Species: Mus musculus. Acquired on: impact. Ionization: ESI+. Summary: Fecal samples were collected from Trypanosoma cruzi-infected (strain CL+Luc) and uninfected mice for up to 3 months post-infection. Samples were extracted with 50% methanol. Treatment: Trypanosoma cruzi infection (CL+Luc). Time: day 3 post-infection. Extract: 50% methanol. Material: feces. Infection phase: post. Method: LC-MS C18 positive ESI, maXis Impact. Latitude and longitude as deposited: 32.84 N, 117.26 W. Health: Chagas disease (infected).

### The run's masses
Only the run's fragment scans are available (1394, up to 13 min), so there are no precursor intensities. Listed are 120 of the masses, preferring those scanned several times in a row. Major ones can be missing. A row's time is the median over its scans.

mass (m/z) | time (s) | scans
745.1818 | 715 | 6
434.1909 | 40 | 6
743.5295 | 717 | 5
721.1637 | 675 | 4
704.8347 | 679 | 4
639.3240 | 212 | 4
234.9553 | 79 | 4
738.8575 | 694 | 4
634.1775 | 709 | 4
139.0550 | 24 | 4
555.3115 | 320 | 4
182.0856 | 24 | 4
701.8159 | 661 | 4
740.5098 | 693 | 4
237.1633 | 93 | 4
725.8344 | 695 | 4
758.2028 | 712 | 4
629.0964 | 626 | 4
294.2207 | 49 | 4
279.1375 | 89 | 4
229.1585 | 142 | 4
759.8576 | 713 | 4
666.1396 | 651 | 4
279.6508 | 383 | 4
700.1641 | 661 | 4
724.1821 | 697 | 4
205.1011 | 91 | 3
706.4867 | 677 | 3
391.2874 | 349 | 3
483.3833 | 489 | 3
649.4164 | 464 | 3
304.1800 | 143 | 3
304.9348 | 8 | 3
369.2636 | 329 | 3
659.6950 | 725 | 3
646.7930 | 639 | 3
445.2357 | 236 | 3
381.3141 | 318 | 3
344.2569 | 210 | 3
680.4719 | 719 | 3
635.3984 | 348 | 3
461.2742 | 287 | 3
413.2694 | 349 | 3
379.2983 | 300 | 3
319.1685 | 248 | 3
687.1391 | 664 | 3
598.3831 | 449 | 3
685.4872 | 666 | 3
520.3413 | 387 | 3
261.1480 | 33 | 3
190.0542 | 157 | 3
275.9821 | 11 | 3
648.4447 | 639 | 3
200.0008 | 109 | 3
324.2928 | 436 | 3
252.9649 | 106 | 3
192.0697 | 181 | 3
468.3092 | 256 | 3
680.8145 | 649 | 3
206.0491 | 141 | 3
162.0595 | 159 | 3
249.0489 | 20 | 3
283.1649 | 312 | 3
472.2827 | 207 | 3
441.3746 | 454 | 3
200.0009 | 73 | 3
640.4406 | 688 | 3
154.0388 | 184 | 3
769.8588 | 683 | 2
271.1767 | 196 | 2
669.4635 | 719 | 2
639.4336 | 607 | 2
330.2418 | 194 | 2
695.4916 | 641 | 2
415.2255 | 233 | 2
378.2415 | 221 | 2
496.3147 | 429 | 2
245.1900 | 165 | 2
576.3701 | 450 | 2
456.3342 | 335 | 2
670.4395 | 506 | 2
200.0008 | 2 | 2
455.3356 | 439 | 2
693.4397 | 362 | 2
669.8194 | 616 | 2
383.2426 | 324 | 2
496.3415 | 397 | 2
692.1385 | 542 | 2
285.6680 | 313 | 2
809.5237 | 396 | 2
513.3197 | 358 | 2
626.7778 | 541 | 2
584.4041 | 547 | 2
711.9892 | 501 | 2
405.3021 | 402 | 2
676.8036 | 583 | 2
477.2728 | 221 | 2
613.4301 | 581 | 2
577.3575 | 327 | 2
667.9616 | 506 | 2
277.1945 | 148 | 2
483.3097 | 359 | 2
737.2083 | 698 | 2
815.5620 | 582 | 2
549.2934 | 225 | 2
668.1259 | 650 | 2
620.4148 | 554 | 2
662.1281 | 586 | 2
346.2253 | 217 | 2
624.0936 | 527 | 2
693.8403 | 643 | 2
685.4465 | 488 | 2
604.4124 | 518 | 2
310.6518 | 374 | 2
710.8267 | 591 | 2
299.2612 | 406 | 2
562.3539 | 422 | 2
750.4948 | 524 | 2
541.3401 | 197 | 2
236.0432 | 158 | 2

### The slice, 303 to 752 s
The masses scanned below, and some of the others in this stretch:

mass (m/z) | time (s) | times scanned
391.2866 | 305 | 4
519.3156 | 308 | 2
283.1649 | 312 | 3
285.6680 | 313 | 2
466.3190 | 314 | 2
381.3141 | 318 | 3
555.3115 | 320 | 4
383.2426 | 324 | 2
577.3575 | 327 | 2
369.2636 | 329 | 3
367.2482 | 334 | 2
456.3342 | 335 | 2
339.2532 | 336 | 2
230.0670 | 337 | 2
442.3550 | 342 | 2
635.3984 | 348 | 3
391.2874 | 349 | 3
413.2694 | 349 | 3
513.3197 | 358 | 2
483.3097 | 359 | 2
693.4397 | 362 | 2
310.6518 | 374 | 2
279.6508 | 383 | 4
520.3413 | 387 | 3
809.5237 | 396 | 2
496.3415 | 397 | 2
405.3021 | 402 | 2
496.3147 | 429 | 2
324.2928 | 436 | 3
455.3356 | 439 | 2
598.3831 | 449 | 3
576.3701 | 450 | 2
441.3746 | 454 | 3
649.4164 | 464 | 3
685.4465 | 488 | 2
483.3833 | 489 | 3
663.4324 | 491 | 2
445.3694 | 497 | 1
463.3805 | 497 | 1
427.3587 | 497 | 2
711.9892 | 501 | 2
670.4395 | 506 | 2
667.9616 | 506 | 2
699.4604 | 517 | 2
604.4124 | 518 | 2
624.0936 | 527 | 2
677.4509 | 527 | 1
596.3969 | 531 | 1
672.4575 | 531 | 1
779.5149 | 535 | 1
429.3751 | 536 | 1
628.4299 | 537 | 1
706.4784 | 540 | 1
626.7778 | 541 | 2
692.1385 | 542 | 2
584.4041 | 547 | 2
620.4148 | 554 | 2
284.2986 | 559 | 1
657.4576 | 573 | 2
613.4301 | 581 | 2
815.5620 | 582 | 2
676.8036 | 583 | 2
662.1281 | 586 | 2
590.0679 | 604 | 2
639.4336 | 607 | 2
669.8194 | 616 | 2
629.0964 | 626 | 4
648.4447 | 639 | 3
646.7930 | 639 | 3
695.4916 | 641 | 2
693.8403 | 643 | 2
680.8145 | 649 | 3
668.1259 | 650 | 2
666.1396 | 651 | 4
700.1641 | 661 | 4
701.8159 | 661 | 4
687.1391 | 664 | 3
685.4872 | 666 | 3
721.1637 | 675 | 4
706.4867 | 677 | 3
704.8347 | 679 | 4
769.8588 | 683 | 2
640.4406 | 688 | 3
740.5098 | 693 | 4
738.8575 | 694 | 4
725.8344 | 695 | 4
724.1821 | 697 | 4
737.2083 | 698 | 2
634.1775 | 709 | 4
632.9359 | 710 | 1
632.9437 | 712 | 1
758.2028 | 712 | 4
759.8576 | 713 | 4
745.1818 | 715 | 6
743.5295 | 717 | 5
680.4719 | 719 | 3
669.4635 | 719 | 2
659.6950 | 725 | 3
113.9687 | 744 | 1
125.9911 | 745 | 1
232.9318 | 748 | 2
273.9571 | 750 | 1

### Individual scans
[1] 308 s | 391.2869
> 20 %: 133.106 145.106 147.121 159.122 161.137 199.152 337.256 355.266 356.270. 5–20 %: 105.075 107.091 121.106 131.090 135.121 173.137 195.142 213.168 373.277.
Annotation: Ion formula C24H39O4+; adduct and structure open. This scan alone may not settle the call. Much of the strong signal is not assigned to this ion.

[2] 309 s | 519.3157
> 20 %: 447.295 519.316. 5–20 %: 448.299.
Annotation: Likely formula C24H48O10 ([M+Na]+, ion C24H48NaO10+).
Chance of each structure for C24H48O10 [M+Na]+: CC(O)COC(C)COC(C)COC(C)COC(C)COC(C)COC(C)COCCC(=O)O (22%) | CC(O)COC(C)COC(C)COC(C)COC(C)COC(C)COC(C)COC(C)C(=O)O (in silico) (4%) | CCCCCCCOCCOCCOCCOCCOCCOCCOCCOCCC(=O)O (3%) | CC(CO)OCC(C)OCC(C)OCC(C)OCC(C)OCC(C)OCC(C)OCCC(=O)O (in silico) (3%) | none of these (68%)

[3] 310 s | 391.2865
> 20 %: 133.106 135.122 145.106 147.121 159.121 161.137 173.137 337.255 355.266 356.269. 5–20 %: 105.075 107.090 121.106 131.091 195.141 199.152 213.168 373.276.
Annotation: Ion formula C24H39O4+; adduct and structure open. This scan alone may not settle the call. Much of the strong signal is not assigned to this ion.

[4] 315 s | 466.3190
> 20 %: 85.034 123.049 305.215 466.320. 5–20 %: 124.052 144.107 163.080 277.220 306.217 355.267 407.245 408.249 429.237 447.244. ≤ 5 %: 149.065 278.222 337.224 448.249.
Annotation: Ion formula C26H44NO6+; adduct and structure open.

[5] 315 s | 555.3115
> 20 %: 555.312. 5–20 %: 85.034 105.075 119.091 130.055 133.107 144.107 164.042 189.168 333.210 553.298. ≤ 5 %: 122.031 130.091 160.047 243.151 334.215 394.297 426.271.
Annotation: Neutral losses: C5H7NO3 to 426.271.

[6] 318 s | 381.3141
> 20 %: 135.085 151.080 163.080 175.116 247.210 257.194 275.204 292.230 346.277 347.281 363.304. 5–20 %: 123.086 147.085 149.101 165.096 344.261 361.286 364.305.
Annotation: Ion formula probably C22H41N2O3+. This scan alone may not settle the call. Much of the strong signal is not assigned to this ion.

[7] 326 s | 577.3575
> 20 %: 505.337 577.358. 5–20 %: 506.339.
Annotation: Likely formula C27H54O11 ([M+Na]+, ion C27H54NaO11+). Likely class: Organooxygen compounds. Another ion of the same compound would help confirm this.

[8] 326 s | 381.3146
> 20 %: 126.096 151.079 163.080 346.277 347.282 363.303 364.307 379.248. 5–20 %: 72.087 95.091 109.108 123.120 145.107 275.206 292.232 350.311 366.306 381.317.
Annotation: Ion formula probably C22H41N2O3+. This scan alone may not settle the call. Much of the strong signal is not assigned to this ion.

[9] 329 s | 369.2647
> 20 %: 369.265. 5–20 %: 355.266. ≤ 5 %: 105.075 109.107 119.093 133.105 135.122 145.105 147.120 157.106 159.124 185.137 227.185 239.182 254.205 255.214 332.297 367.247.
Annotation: Ion formula probably C21H37O5+. Another ion of the same compound would help confirm this.

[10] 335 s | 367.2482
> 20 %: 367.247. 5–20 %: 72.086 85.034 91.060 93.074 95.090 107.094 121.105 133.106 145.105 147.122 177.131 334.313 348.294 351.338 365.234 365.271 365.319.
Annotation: Ion formula probably C19H36NaO5+. Another ion of the same compound would help confirm this.

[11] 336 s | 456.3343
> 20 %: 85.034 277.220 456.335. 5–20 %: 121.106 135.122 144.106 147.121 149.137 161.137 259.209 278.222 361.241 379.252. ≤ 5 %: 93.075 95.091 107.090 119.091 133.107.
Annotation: Ion formula probably C25H46NO6+.

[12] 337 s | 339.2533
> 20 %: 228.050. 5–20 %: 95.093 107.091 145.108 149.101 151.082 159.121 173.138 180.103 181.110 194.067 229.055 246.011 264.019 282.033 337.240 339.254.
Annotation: Ion formula C18H36NaO4+; adduct and structure open. Another ion of the same compound would help confirm this. Much of the strong signal is not assigned to this ion.

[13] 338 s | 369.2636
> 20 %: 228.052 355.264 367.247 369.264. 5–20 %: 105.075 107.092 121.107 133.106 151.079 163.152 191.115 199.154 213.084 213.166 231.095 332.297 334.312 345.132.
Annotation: Ion formula probably C21H37O5+. This scan alone may not settle the call.

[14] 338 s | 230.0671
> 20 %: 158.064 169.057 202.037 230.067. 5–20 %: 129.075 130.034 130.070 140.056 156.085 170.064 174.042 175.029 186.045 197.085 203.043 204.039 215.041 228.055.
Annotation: Neutral losses: C2H4 to 202.037. Candidate ion formulas, none certain: C10H16NOS2+ 0.23.

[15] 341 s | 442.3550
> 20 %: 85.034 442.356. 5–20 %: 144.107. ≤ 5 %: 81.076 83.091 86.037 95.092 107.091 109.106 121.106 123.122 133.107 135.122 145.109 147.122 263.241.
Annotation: Ion formula probably C25H48NO5+.

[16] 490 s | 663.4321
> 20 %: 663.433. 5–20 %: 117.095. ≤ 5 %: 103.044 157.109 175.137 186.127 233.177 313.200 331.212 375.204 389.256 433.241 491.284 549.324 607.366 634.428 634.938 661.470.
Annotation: Neutral losses: C4H8 to 607.366.

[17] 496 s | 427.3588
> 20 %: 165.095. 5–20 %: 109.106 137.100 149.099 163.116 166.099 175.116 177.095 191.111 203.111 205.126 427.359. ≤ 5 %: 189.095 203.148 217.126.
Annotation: Ion formula C29H47O2+; adduct and structure open. This scan alone may not settle the call. Much of the strong signal is not assigned to this ion.

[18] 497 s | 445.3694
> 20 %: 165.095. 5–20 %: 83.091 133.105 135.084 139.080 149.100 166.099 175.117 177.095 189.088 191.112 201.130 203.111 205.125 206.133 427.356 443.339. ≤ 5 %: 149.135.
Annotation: Ion formula C29H49O3+; adduct and structure open. This scan alone may not settle the call. Much of the strong signal is not assigned to this ion.

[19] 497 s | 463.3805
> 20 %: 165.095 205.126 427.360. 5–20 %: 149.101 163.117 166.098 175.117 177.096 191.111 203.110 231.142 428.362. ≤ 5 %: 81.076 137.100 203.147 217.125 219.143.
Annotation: Ion formula C29H51O4+; adduct and structure open. Another ion of the same compound would help confirm this. Much of the strong signal is not assigned to this ion.

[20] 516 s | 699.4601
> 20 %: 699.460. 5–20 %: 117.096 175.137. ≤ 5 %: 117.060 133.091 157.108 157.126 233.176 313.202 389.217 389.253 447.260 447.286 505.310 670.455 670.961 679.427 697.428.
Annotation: No annotation.

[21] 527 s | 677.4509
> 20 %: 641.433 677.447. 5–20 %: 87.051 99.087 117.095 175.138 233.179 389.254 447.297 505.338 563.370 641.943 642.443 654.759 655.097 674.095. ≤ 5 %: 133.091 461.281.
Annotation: Neutral losses: 2 H2O to 641.433.

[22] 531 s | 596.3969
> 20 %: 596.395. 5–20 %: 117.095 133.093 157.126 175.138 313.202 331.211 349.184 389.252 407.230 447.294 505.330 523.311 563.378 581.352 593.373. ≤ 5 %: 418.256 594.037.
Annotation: Neutral losses: C3H9NO2 to 505.330.

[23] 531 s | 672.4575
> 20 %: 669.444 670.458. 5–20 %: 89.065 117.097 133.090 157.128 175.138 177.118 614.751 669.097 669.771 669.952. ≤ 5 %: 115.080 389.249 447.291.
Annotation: Ion formula probably C32H66NO13+. This spectrum alone may not be enough to confirm it. Much of the strong signal is not assigned to this ion.

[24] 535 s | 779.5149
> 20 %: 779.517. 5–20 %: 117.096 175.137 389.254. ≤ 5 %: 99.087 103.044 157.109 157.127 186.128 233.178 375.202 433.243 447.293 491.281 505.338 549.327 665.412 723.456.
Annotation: Neutral losses: C4H8 to 723.456.

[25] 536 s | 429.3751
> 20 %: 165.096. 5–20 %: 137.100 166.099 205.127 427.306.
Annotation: Ion formula probably C29H49O2+. This scan alone may not settle the call. Much of the strong signal is not assigned to this ion.

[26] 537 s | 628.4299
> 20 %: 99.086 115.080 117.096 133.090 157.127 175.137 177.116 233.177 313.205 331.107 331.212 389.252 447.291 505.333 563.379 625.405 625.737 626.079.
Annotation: Likely siloxane background ion. This scan alone may not settle the call.

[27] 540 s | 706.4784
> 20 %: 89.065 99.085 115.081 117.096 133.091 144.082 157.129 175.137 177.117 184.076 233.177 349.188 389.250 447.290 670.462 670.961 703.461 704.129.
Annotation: Neutral losses: 2 H2O to 670.462. By mass alone: 144.082 C10H10N+.

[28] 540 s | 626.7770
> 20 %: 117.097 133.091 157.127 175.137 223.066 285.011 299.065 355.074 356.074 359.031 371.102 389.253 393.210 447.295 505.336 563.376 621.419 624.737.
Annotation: Likely siloxane background ion.

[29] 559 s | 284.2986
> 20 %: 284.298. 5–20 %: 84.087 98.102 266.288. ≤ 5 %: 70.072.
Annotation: Ion formula probably C18H38NO+. This scan alone may not settle the call.

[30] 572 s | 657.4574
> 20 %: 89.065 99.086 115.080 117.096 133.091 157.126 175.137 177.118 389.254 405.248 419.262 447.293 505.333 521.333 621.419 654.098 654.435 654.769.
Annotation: Ion formula probably C34H66NaO10+. This spectrum alone may not be enough to confirm it. Much of the strong signal is not assigned to this ion.

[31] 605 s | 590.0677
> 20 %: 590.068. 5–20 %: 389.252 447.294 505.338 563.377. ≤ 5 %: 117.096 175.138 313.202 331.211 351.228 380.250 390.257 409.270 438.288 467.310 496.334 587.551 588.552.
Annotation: Likely inorganic or metal-containing ion. This scan alone may not settle the call.

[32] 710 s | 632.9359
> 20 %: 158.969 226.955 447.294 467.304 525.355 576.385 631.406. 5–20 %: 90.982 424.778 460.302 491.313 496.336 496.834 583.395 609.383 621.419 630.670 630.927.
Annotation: Likely inorganic or metal-containing ion. This scan alone may not settle the call.

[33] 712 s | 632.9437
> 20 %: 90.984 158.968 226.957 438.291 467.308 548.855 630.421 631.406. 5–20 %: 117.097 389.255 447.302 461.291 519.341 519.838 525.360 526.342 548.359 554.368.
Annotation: Likely inorganic or metal-containing ion. This scan alone may not settle the call.

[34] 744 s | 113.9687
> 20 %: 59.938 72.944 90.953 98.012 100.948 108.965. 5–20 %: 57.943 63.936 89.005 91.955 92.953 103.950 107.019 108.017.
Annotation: Likely inorganic or metal-containing ion.

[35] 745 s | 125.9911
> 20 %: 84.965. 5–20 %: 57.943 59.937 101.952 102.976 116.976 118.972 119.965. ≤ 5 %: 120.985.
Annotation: Likely inorganic or metal-containing ion.

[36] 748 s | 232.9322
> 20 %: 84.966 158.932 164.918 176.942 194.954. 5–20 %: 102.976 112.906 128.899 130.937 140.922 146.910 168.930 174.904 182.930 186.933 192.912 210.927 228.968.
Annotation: Likely inorganic or metal-containing ion.

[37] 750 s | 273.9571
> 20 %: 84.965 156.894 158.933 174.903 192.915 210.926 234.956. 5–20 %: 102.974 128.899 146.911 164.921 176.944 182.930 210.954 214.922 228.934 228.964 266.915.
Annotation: Likely inorganic or metal-containing ion.

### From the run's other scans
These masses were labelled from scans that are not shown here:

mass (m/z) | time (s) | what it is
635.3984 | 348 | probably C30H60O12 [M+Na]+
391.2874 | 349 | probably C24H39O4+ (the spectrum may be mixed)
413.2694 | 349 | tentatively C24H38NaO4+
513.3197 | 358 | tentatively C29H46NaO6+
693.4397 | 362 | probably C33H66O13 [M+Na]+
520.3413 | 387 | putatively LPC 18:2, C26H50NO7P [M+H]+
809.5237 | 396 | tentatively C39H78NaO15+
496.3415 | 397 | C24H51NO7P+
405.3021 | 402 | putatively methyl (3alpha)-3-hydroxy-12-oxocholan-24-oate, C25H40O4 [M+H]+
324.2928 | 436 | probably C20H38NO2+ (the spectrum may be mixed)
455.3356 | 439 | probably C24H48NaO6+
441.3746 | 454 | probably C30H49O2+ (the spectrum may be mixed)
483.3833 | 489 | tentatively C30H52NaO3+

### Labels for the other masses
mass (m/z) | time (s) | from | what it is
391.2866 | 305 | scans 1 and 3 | probably C24H39O4+ (the spectrum may be mixed)
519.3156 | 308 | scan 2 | probably C24H48O10 [M+Na]+
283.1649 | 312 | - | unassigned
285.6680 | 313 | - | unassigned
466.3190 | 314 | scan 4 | probably C26H44NO6+
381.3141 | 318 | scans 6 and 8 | tentatively C22H41N2O3+ (the spectrum may be mixed)
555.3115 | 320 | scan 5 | unassigned
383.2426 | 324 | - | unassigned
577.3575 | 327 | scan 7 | probably C27H54O11 [M+Na]+
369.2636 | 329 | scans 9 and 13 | tentatively C21H37O5+
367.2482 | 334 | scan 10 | tentatively C19H36NaO5+
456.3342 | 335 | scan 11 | tentatively C25H46NO6+
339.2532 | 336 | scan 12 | probably C18H36NaO4+ (the spectrum may be mixed)
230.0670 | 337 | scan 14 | unassigned
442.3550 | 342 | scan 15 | tentatively C25H48NO5+
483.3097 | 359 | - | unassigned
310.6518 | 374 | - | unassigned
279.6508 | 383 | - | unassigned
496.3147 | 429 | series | probably a PEG-type polymer or detergent, in a series 44.026 Da apart in neutral mass
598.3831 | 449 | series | probably a PEG-type polymer or detergent, in a series 44.026 Da apart in neutral mass
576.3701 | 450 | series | probably a PEG-type polymer or detergent, in a series 44.026 Da apart in neutral mass
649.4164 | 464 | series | probably a PEG-type polymer or detergent, in a series 44.026 Da apart in neutral mass
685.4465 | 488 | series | probably a PEG-type polymer or detergent, in a series 44.026 Da apart in neutral mass
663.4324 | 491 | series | probably a PEG-type polymer or detergent, in a series 44.026 Da apart in neutral mass
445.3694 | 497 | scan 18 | probably C29H49O3+ (the spectrum may be mixed)
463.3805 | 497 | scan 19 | probably C29H51O4+ (the spectrum may be mixed)
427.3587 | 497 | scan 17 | probably C29H47O2+ (the spectrum may be mixed)
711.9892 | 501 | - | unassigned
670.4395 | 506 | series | probably a PEG-type polymer or detergent, in a series 44.026 Da apart in neutral mass
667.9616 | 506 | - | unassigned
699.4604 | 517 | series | probably a PEG-type polymer or detergent, in a series 44.026 Da apart in neutral mass
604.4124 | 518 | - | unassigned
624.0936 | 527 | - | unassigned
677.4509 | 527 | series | probably a PEG-type polymer or detergent, in a series 44.026 Da apart in neutral mass
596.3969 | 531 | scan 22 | unassigned
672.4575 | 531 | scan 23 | tentatively C32H66NO13+ (the spectrum may be mixed)
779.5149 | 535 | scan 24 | unassigned
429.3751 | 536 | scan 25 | tentatively C29H49O2+ (the spectrum may be mixed)
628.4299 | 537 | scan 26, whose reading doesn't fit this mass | unassigned
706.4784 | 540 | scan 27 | unassigned
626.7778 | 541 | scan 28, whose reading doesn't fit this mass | unassigned
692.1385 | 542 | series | probably a PEG-type polymer or detergent, in a series 44.026 Da apart in neutral mass
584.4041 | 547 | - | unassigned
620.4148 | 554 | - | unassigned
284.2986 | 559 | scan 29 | tentatively C18H38NO+
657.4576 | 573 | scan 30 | tentatively C34H66NaO10+ (the spectrum may be mixed), in a PEG-type series, so probably a contaminant
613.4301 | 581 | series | probably a PEG-type polymer or detergent, in a series 44.026 Da apart in neutral mass
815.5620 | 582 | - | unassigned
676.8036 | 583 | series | probably a PEG-type polymer or detergent, in a series 44.026 Da apart in neutral mass
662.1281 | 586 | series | probably a PEG-type polymer or detergent, in a series 44.026 Da apart in neutral mass
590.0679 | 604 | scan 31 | probably an inorganic or metal-containing ion
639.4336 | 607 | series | probably a PEG-type polymer or detergent, in a series 44.026 Da apart in neutral mass
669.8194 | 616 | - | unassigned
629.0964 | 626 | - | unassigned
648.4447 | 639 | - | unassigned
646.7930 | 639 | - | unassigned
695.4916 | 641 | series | probably a PEG-type polymer or detergent, in a series 44.026 Da apart in neutral mass
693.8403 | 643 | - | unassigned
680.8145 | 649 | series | probably a PEG-type polymer or detergent, in a series 44.026 Da apart in neutral mass
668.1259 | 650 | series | probably a PEG-type polymer or detergent, in a series 44.026 Da apart in neutral mass
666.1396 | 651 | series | probably a PEG-type polymer or detergent, in a series 44.026 Da apart in neutral mass
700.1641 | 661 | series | probably a PEG-type polymer or detergent, in a series 44.026 Da apart in neutral mass
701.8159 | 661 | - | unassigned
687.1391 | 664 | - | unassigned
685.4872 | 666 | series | probably a PEG-type polymer or detergent, in a series 44.026 Da apart in neutral mass
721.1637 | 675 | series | probably a PEG-type polymer or detergent, in a series 44.026 Da apart in neutral mass
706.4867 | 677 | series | probably a PEG-type polymer or detergent, in a series 44.026 Da apart in neutral mass
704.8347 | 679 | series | probably a PEG-type polymer or detergent, in a series 44.026 Da apart in neutral mass
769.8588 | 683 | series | probably a PEG-type polymer or detergent, in a series 44.026 Da apart in neutral mass
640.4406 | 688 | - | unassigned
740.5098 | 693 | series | probably a PEG-type polymer or detergent, in a series 44.026 Da apart in neutral mass
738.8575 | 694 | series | probably a PEG-type polymer or detergent, in a series 44.026 Da apart in neutral mass
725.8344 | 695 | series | probably a PEG-type polymer or detergent, in a series 44.026 Da apart in neutral mass
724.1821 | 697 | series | probably a PEG-type polymer or detergent, in a series 44.026 Da apart in neutral mass
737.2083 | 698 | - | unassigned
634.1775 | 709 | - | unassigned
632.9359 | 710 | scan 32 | probably an inorganic or metal-containing ion
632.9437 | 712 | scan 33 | probably an inorganic or metal-containing ion
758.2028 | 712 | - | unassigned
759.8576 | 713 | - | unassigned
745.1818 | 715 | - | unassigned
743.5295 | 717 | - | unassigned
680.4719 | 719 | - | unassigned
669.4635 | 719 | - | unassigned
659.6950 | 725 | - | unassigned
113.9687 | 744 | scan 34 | probably an inorganic or metal-containing ion
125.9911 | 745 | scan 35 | probably an inorganic or metal-containing ion
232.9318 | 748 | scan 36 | probably an inorganic or metal-containing ion
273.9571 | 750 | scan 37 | probably an inorganic or metal-containing ion